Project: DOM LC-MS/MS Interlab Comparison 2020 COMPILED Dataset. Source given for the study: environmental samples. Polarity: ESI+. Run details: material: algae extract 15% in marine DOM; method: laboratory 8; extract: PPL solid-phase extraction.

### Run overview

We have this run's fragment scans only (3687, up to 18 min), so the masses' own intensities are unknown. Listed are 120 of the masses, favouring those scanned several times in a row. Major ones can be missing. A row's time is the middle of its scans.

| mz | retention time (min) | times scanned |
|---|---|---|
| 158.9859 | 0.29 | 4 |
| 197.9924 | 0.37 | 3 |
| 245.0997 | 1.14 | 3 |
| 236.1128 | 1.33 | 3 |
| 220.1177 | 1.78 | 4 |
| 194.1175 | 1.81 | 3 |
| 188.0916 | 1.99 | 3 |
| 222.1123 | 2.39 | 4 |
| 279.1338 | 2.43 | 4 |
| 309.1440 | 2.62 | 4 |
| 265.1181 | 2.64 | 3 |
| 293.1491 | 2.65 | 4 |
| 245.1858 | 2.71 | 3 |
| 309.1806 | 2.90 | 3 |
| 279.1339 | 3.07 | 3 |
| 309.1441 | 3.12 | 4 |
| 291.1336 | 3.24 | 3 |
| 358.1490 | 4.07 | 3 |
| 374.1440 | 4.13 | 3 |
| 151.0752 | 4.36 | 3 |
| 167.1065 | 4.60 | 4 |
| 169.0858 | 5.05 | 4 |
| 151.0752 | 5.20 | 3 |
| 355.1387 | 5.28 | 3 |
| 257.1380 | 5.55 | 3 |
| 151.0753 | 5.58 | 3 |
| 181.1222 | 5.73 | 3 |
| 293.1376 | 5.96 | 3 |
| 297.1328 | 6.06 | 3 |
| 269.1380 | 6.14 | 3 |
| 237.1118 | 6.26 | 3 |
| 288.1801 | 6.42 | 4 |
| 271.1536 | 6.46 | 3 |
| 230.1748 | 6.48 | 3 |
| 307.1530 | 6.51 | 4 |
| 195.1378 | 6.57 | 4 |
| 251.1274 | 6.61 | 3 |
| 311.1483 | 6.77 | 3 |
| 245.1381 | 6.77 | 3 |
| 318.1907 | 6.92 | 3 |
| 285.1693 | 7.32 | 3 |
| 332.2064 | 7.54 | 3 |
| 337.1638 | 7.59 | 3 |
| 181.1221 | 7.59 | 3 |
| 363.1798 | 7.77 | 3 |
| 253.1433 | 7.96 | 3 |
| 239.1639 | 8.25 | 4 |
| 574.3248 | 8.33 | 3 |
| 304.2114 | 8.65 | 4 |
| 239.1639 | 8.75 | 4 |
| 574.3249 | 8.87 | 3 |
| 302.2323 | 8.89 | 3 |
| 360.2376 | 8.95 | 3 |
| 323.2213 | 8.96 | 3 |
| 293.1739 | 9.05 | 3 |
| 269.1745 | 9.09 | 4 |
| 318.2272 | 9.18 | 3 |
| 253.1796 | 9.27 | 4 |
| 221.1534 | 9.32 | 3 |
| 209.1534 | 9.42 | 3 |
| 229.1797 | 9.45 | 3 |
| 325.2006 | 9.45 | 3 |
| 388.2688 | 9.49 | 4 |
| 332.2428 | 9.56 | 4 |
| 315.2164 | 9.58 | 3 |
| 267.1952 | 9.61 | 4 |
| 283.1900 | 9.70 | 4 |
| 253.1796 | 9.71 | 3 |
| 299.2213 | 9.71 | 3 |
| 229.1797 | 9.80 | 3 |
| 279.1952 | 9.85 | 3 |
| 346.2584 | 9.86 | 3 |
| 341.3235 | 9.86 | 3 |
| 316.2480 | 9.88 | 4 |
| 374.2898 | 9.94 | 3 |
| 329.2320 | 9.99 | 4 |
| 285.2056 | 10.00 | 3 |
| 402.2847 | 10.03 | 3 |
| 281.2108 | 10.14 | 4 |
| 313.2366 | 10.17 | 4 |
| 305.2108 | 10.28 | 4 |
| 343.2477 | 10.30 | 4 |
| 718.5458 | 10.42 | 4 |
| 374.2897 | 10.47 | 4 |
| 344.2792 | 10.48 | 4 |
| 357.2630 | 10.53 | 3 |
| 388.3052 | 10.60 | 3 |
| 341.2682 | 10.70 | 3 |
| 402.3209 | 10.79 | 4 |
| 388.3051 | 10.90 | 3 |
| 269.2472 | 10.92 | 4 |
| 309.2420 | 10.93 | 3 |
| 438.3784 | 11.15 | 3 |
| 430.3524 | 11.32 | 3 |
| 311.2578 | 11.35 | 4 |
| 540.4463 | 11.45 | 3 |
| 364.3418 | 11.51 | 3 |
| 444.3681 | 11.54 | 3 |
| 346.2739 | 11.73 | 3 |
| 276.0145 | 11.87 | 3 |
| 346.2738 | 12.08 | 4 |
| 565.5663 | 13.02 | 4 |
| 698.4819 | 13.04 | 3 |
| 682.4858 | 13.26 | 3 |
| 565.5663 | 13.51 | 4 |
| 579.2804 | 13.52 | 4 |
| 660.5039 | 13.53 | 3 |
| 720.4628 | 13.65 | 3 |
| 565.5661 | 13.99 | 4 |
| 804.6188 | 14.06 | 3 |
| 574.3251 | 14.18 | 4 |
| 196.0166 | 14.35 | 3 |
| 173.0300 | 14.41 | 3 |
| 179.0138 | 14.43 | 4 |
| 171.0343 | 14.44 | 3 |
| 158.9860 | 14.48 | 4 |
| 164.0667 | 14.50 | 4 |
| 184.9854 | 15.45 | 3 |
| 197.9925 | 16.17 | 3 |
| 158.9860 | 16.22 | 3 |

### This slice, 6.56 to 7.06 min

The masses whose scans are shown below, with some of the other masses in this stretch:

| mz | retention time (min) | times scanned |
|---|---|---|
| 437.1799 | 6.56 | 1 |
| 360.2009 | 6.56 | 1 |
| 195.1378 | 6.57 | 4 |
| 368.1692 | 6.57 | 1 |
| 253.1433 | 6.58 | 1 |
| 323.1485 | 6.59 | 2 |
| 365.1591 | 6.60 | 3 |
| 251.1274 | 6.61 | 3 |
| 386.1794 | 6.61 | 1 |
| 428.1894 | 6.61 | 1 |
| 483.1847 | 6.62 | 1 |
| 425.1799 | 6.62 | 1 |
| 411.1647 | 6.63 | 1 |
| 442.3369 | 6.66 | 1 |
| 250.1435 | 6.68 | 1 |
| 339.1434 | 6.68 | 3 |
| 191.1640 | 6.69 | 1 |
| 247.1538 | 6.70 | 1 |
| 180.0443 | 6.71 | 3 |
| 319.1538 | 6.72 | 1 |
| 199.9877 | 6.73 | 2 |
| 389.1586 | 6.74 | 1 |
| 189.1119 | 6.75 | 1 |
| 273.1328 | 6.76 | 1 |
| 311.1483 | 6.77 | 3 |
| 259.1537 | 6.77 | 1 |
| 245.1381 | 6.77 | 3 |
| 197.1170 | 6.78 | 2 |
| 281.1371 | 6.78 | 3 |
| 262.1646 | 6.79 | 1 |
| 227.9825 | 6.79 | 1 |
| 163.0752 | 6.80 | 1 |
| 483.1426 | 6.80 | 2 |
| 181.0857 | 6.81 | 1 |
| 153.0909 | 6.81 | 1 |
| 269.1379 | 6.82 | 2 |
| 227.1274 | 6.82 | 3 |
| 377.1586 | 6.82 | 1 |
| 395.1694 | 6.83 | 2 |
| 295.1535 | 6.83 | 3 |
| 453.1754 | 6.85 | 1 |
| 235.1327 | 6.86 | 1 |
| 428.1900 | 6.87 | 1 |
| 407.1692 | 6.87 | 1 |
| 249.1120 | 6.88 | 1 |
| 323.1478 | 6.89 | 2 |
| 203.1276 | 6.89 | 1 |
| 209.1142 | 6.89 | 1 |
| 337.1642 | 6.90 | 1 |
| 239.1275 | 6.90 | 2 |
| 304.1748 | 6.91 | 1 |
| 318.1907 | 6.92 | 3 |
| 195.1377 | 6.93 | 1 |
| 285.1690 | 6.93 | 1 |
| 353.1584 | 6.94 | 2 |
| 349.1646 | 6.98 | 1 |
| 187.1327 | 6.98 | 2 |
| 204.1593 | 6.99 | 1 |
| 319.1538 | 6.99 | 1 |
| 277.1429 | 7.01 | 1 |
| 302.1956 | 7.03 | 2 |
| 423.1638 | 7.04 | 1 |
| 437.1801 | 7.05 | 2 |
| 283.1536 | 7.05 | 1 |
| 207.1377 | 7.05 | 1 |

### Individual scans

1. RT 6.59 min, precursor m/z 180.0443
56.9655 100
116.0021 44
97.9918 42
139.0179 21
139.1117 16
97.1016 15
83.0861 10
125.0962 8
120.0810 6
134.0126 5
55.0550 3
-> Likely calcium adduct ion: CaC6H10N3O+. Confidence 0.90.

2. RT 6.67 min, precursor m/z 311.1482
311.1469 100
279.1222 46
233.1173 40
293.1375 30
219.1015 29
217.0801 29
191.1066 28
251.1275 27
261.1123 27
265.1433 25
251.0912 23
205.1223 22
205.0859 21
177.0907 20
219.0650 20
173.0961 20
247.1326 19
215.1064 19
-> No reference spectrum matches. Formula: undetermined. Losses from the precursor: H2O to 293.1375, CH4O to 279.1222, CH2O2 to 265.1433, C2H4O2 to 251.1275. Small ions: 173.0961 C12H13O+.

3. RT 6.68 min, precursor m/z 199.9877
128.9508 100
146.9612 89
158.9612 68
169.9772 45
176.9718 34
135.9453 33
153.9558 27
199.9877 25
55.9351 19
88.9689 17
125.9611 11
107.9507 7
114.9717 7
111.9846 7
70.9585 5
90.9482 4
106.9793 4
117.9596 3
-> Reads as inorganic or metal-containing ion. Confidence 0.80.

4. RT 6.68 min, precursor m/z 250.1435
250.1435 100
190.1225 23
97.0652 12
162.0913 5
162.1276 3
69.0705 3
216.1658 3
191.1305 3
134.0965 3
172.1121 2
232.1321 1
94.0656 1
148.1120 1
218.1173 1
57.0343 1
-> Composition C14H20NO3+; not identified further. Confidence 1.00.
Assigned peaks: 69.0705: C5H9+; 94.0656: C6H8N+; 97.0652: C6H9O+; 134.0965: C9H12N+; 148.1120: C10H14N+; 162.0913: C10H12NO+ (C4H8O2 lost); 162.1276: C11H16N+ (C3H4O3 lost); 172.1121: C12H14N+ (C2H6O3 lost); 190.1225: C12H16NO+ (C2H4O2 lost); 191.1305: C12H17NO+•; 218.1173: C13H16NO2+ (CH4O lost); 250.1435: precursor

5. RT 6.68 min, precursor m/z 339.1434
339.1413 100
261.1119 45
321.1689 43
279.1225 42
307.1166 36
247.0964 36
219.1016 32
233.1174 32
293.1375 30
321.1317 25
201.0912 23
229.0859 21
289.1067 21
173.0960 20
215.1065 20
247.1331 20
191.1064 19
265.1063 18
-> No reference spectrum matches. Formula: undetermined. Losses from the precursor: CH2O2 to 293.1375, C2H4O2 to 279.1225. Small ions: 173.0960 C12H13O+.

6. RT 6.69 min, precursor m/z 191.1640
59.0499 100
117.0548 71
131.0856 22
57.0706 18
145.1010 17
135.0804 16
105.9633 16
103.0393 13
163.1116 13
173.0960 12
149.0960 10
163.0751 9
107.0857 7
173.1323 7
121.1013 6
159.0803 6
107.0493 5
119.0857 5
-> Likely formula C10H22O3 ([M+H]+, ion C10H23O3+).

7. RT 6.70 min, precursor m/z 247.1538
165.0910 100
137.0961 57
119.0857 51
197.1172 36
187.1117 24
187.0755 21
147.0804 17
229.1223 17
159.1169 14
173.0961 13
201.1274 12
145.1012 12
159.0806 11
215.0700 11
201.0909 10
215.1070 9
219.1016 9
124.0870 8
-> Likely formula C12H22O5 ([M+H]+, ion C12H23O5+). Confidence 0.99.
Assigned peaks: 119.0857: C9H11+; 137.0961: C9H13O+; 145.1012: C11H13+; 147.0804: C10H11O+; 159.0806: C11H11O+; 165.0910: C10H13O2+; 197.1172: C11H17O3+

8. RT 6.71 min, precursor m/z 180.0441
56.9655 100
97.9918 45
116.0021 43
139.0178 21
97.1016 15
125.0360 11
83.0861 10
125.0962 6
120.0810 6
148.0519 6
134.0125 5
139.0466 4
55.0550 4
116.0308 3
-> Likely calcium adduct ion: CaC6H10N3O+. Confidence 0.90.

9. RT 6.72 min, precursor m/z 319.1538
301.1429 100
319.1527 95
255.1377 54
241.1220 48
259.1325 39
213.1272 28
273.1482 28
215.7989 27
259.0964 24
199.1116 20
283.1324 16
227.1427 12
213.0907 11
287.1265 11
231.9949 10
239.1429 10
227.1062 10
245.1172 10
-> Composition C18H23O5+; not identified further. Confidence 1.00.
Assigned peaks: 199.1116: C14H15O+; 213.0907: C14H13O2+; 213.1272: C15H17O+; 227.1062: C15H15O2+ (C3H8O3 lost); 227.1427: C16H19O+ (C2H4O4 lost); 239.1429: C17H19O+ (CH4O4 lost); 241.1220: C16H17O2+ (C2H6O3 lost); 245.1172: C15H17O3+ (C3H6O2 lost); 255.1377: C17H19O2+ (CH2O2 + H2O lost); 259.0964: C15H15O4+ (C3H8O lost); 259.1325: C16H19O3+ (C2H4O2 lost); 273.1482: C17H21O3+ (CH2O2 lost); 283.1324: C18H19O3+ (2 H2O lost); 319.1527: precursor

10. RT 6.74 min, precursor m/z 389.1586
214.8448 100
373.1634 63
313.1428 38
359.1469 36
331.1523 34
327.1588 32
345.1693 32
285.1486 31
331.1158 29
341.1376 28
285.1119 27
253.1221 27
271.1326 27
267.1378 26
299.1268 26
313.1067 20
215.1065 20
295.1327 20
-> Tentative composition C21H25O7+. A better scan would help confirm this. Confidence 0.85.
Assigned peaks: 215.1065: C14H15O2+; 253.1221: C17H17O2+; 267.1378: C18H19O2+; 271.1326: C17H19O3+; 285.1119: C17H17O4+; 285.1486: C18H21O3+; 295.1327: C19H19O3+ (C2H6O4 lost); 313.1067: C18H17O5+ (C3H8O2 lost); 327.1588: C20H23O4+ (CH2O3 lost); 345.1693: C20H25O5+ (CO2 lost)

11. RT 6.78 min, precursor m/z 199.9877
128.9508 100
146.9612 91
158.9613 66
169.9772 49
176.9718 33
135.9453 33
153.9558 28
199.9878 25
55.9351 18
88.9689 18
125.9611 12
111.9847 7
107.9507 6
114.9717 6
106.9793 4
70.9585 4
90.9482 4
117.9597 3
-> Reads as inorganic or metal-containing ion. Confidence 0.80.

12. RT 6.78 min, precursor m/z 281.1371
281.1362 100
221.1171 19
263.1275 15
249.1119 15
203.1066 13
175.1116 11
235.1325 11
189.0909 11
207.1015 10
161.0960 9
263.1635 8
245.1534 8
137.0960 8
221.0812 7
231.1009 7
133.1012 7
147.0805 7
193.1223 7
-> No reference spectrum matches. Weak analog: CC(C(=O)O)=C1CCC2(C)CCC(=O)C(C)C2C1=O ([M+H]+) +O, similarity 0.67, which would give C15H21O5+. Formula: undetermined. Losses from the precursor: H2O to 263.1275, CH4O to 249.1119, CH2O2 to 235.1325, C2H4O2 to 221.1171. Small ions: 161.0960 C11H13O+, 137.0960 C9H13O+, 133.1012 C10H13+.

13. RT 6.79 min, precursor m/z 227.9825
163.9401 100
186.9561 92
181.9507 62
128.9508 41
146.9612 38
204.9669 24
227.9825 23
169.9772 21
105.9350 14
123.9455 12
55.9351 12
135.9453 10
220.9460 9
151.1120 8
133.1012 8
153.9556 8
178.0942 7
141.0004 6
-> Reads as inorganic or metal-containing ion. Confidence 0.80.

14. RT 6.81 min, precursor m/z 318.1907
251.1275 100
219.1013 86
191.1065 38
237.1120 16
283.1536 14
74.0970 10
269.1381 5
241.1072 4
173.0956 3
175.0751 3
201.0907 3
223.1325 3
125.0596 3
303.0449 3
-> Likely formula C15H24O6 ([M+NH4]+, ion C15H28NO6+). Confidence 0.99.
Assigned peaks: 191.1065: C12H15O2+; 219.1013: C13H15O3+; 237.1120: C13H17O4+; 251.1275: C14H19O4+; 269.1381: C14H21O5+; 283.1536: C15H23O5+ (H2O + NH3 lost)

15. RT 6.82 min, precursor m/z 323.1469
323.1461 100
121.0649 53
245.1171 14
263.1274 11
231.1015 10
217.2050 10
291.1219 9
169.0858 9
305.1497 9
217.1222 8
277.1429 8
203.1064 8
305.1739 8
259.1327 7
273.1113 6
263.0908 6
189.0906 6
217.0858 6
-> Tentative composition C15H24NaO6+. This ion alone may not settle the call. Confidence 0.81.
Assigned peaks: 121.0649: C8H9O+; 169.0858: C9H13O3+; 189.0906: C12H13O2+; 203.1064: C13H15O2+; 217.0858: C13H13O3+; 217.1222: C14H17O2+; 231.1015: C14H15O3+; 245.1171: C15H17O3+; 263.1274: C15H19O4+; 323.1461: precursor

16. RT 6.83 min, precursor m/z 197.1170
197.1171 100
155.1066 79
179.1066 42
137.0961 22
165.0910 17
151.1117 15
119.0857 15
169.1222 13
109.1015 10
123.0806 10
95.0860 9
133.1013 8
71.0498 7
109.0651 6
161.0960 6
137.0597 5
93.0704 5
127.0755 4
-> Composition C11H17O3+; not identified further. Confidence 1.00.
Assigned peaks: 71.0498: C4H7O+; 93.0704: C7H9+; 95.0860: C7H11+; 109.0651: C7H9O+ (C4H8O2 lost); 109.1015: C8H13+ (C3H4O3 lost); 119.0857: C9H11+ (C2H6O3 lost); 123.0806: C8H11O+ (C3H6O2 lost); 127.0755: C7H11O2+ (C4H6O lost); 133.1013: C10H13+ (CH2O2 + H2O lost); 137.0597: C8H9O2+ (C3H8O lost); 137.0961: C9H13O+ (C2H4O2 lost); 151.1117: C10H15O+ (CH2O2 lost); 155.1066: C9H15O2+ (C2H2O lost); 161.0960: C11H13O+ (2 H2O lost); 165.0910: C10H13O2+ (CH4O lost); 169.1222: C10H17O2+ (CO lost); 179.1066: C11H15O2+ (H2O lost); 197.1171: precursor

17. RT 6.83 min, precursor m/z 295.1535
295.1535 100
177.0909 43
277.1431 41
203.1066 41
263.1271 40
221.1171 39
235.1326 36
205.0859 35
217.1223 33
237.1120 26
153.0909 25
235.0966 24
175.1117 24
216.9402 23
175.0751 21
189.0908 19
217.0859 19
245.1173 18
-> Composition C16H23O5+; not identified further. Confidence 0.99.
Assigned peaks: 153.0909: C9H13O2+; 175.0751: C11H11O2+; 175.1117: C12H15O+; 177.0909: C11H13O2+; 189.0908: C12H13O2+; 203.1066: C13H15O2+ (C3H8O3 lost); 205.0859: C12H13O3+ (C4H10O2 lost); 217.0859: C13H13O3+; 217.1223: C14H17O2+ (C2H6O3 lost); 221.1171: C13H17O3+ (C3H6O2 lost); 235.0966: C13H15O4+ (C3H8O lost); 235.1326: C14H19O3+ (C2H4O2 lost); 237.1120: C13H17O4+ (C3H6O lost); 245.1173: C15H17O3+; 277.1431: C16H21O4+ (H2O lost); 295.1535: precursor

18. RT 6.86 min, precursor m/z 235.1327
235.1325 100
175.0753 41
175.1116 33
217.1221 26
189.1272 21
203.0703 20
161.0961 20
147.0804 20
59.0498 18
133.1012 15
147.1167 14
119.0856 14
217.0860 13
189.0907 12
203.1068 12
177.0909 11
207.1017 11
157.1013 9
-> Composition C14H19O3+; not identified further. Confidence 1.00.
Assigned peaks: 59.0498: C3H7O+; 119.0856: C9H11+; 133.1012: C10H13+; 147.0804: C10H11O+ (C4H8O2 lost); 147.1167: C11H15+ (C3H4O3 lost); 157.1013: C12H13+ (C2H6O3 lost); 161.0961: C11H13O+ (C3H6O2 lost); 175.0753: C11H11O2+ (C3H8O lost); 175.1116: C12H15O+ (C2H4O2 lost); 177.0909: C11H13O2+ (C3H6O lost); 189.0907: C12H13O2+ (C2H6O lost); 189.1272: C13H17O+ (CH2O2 lost); 203.1068: C13H15O2+ (CH4O lost); 207.1017: C12H15O3+ (C2H4 lost); 217.1221: C14H17O2+ (H2O lost); 235.1325: precursor

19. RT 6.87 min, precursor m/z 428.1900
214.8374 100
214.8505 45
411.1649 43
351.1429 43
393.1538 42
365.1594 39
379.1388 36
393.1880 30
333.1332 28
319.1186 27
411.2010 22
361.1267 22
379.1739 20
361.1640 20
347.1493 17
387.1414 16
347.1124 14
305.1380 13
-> Tentative composition C20H30NO9+. A better scan would help confirm this.

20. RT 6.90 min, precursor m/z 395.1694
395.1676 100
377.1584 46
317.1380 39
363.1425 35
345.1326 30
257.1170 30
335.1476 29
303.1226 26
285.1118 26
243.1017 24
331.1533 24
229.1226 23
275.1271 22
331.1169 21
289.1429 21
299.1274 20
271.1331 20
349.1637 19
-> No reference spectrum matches. Formula: undetermined. Losses from the precursor: CH2O2 + H2O to 331.1533.

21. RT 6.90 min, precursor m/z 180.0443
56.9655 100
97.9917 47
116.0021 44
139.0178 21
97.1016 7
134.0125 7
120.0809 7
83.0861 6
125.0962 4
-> Likely calcium adduct ion: CaC6H10N3O+. Confidence 0.90.

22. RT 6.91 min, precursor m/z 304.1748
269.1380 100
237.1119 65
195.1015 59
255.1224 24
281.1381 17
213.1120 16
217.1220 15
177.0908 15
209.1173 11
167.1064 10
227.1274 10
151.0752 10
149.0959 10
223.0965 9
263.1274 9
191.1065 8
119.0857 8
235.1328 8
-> Likely formula C14H22O6 ([M+NH4]+, ion C14H26NO6+). Confidence 0.97.
Assigned peaks: 119.0857: C9H11+; 149.0959: C10H13O+; 151.0752: C9H11O2+; 167.1064: C10H15O2+; 177.0908: C11H13O2+; 191.1065: C12H15O2+; 195.1015: C11H15O3+; 209.1173: C12H17O3+; 213.1120: C11H17O4+ (C3H9NO2 lost); 223.0965: C12H15O4+; 227.1274: C12H19O4+ (C2H7NO2 lost); 237.1119: C13H17O4+; 255.1224: C13H19O5+; 269.1380: C14H21O5+ (H2O + NH3 lost)

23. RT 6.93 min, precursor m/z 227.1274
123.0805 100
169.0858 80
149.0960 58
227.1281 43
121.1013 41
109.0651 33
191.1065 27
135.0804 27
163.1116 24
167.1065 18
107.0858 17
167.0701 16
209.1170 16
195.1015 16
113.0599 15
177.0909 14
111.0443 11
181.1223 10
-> Likely formula C12H18O4 ([M+H]+, ion C12H19O4+). Confidence 0.85.
Assigned peaks: 107.0858: C8H11+; 109.0651: C7H9O+; 111.0443: C6H7O2+; 113.0599: C6H9O2+; 121.1013: C9H13+; 123.0805: C8H11O+; 135.0804: C9H11O+ (C3H8O3 lost); 149.0960: C10H13O+ (C2H6O3 lost); 163.1116: C11H15O+ (CH2O2 + H2O lost); 167.0701: C9H11O3+ (C3H8O lost); 167.1065: C10H15O2+ (C2H4O2 lost); 169.0858: C9H13O3+ (C3H6O lost); 177.0909: C11H13O2+; 181.1223: C11H17O2+ (CH2O2 lost); 191.1065: C12H15O2+ (2 H2O lost); 195.1015: C11H15O3+ (CH4O lost); 209.1170: C12H17O3+ (H2O lost); 227.1281: precursor

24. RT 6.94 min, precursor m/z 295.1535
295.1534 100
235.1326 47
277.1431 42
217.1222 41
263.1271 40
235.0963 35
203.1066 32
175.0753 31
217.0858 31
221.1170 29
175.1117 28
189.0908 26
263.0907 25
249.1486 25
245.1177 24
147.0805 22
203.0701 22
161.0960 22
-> Likely formula C16H22O5 ([M+H]+, ion C16H23O5+). Confidence 0.88.
Assigned peaks: 147.0805: C10H11O+; 161.0960: C11H13O+; 175.0753: C11H11O2+; 175.1117: C12H15O+; 189.0908: C12H13O2+; 203.1066: C13H15O2+ (C3H8O3 lost); 217.0858: C13H13O3+; 217.1222: C14H17O2+ (C2H6O3 lost); 221.1170: C13H17O3+ (C3H6O2 lost); 235.0963: C13H15O4+ (C3H8O lost); 235.1326: C14H19O3+ (C2H4O2 lost); 245.1177: C15H17O3+; 249.1486: C15H21O3+ (CH2O2 lost); 277.1431: C16H21O4+ (H2O lost); 295.1534: precursor

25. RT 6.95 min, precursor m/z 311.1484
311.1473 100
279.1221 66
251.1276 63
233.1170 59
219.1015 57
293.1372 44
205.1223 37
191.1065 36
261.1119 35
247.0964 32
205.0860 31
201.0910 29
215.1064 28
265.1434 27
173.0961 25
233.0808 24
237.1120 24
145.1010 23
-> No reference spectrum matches. Formula: undetermined. Losses from the precursor: CH4O to 279.1221, CH2O2 to 265.1434, C2H4O2 to 251.1276. Small ions: 145.1010 C11H13+.

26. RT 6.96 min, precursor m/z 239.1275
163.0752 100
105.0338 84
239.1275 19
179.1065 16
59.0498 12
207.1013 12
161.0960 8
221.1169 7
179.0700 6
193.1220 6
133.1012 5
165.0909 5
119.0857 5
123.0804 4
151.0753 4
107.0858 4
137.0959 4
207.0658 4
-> Likely formula C13H18O4 ([M+H]+, ion C13H19O4+). Confidence 0.91. Likely class: Benzene and substituted derivatives.
Assigned peaks: 59.0498: C3H7O+; 105.0338: C7H5O+; 119.0857: C9H11+; 123.0804: C8H11O+; 133.1012: C10H13+; 161.0960: C11H13O+ (C2H6O3 lost); 163.0752: C10H11O2+ (C3H8O2 lost); 165.0909: C10H13O2+ (C3H6O2 lost); 179.0700: C10H11O3+ (C3H8O lost); 179.1065: C11H15O2+ (C2H4O2 lost); 193.1220: C12H17O2+ (CH2O2 lost); 207.1013: C12H15O3+ (CH4O lost); 221.1169: C13H17O3+ (H2O lost); 239.1275: precursor

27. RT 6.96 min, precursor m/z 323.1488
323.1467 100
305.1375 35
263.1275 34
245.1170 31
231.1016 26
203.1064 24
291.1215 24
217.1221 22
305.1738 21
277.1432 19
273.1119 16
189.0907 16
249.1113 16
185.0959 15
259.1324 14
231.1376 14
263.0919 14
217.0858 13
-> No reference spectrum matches. Formula: undetermined. Losses from the precursor: CH2O2 to 277.1432, C2H4O2 to 263.1275, CH2O2 + H2O to 259.1324.

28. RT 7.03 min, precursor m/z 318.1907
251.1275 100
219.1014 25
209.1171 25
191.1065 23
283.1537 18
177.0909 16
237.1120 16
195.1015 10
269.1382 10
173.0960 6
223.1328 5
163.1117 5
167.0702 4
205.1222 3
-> Likely formula C15H24O6 ([M+NH4]+, ion C15H28NO6+). Confidence 0.99.
Assigned peaks: 163.1117: C11H15O+; 173.0960: C12H13O+; 191.1065: C12H15O2+; 209.1171: C12H17O3+; 219.1014: C13H15O3+; 223.1328: C13H19O3+; 237.1120: C13H17O4+; 251.1275: C14H19O4+; 269.1382: C14H21O5+; 283.1537: C15H23O5+ (H2O + NH3 lost)

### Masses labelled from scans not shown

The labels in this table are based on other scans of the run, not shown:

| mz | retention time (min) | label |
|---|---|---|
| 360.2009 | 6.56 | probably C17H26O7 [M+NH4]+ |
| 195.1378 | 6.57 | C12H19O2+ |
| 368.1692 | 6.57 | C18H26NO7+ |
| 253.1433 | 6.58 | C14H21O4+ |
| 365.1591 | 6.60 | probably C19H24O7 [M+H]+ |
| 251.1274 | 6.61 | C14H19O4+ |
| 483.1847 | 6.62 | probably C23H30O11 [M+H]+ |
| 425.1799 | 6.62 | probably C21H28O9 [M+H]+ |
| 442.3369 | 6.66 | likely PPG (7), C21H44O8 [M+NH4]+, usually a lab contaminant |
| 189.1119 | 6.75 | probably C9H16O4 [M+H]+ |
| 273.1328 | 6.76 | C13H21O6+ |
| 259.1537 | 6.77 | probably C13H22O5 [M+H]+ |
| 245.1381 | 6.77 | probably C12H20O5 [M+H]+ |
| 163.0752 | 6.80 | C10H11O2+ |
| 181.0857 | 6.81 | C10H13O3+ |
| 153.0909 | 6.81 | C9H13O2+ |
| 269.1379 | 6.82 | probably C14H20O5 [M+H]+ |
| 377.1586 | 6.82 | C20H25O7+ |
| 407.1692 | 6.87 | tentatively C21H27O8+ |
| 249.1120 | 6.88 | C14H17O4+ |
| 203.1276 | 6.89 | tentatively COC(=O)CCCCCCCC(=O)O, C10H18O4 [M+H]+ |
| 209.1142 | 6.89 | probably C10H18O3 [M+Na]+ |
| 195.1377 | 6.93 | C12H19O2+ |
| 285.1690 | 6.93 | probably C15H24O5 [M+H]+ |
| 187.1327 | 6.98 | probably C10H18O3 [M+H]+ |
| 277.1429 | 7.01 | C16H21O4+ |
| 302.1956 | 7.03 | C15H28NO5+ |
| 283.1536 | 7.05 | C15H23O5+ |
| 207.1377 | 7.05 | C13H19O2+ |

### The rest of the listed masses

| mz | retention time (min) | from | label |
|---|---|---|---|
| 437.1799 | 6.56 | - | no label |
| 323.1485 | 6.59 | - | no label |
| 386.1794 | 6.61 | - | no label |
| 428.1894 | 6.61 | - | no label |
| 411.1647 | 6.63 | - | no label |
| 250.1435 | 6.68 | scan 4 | C14H20NO3+ |
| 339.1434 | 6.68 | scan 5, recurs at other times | no label (perhaps background, or a peak's tail) |
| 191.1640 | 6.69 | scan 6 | probably C10H22O3 [M+H]+ |
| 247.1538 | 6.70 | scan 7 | probably C12H22O5 [M+H]+ |
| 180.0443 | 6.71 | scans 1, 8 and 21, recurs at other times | probably a calcium adduct ion (perhaps background, or a peak's tail) |
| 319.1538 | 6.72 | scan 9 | C18H23O5+ |
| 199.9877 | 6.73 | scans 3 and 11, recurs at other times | probably an inorganic or metal-containing ion (perhaps background, or a peak's tail) |
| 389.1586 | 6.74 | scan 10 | tentatively C21H25O7+ |
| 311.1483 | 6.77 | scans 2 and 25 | no label |
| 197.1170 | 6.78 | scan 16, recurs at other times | C11H17O3+ (perhaps background, or a peak's tail) |
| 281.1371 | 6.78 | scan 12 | no label |
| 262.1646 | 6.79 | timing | probably [M+NH4]+ of the molecule that gives 245.1381 (C12H20O5) |
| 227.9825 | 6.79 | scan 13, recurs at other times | probably an inorganic or metal-containing ion (perhaps background, or a peak's tail) |
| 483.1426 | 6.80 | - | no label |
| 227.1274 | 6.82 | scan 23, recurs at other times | probably C12H18O4 [M+H]+ (perhaps background, or a peak's tail) |
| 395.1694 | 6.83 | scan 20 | no label |
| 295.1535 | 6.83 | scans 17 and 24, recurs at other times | probably C16H22O5 [M+H]+ (perhaps background, or a peak's tail) |
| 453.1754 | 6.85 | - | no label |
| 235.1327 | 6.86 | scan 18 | C14H19O3+ |
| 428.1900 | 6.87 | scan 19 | tentatively C20H30NO9+ |
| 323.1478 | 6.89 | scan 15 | tentatively C15H24NaO6+ |
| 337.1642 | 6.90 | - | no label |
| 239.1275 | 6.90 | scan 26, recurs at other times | probably C13H18O4 [M+H]+ (perhaps background, or a peak's tail) |
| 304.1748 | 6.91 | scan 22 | probably C14H22O6 [M+NH4]+ |
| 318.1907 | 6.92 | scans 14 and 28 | probably C15H24O6 [M+NH4]+ |
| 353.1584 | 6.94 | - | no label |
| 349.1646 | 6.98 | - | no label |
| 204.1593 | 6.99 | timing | probably [M+NH4]+ of the molecule that gives 187.1327 (C10H18O3) |
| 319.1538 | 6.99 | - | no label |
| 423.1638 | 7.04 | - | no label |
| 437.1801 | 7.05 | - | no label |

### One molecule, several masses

- At 6.77 min, 2 masses probably come from one molecule, C12H20O5: 245.1381 [M+H]+ and 262.1646 [M+NH4]+.
- At 6.98 min, 2 masses probably come from one molecule, C10H18O3: 187.1327 [M+H]+ and 204.1593 [M+NH4]+.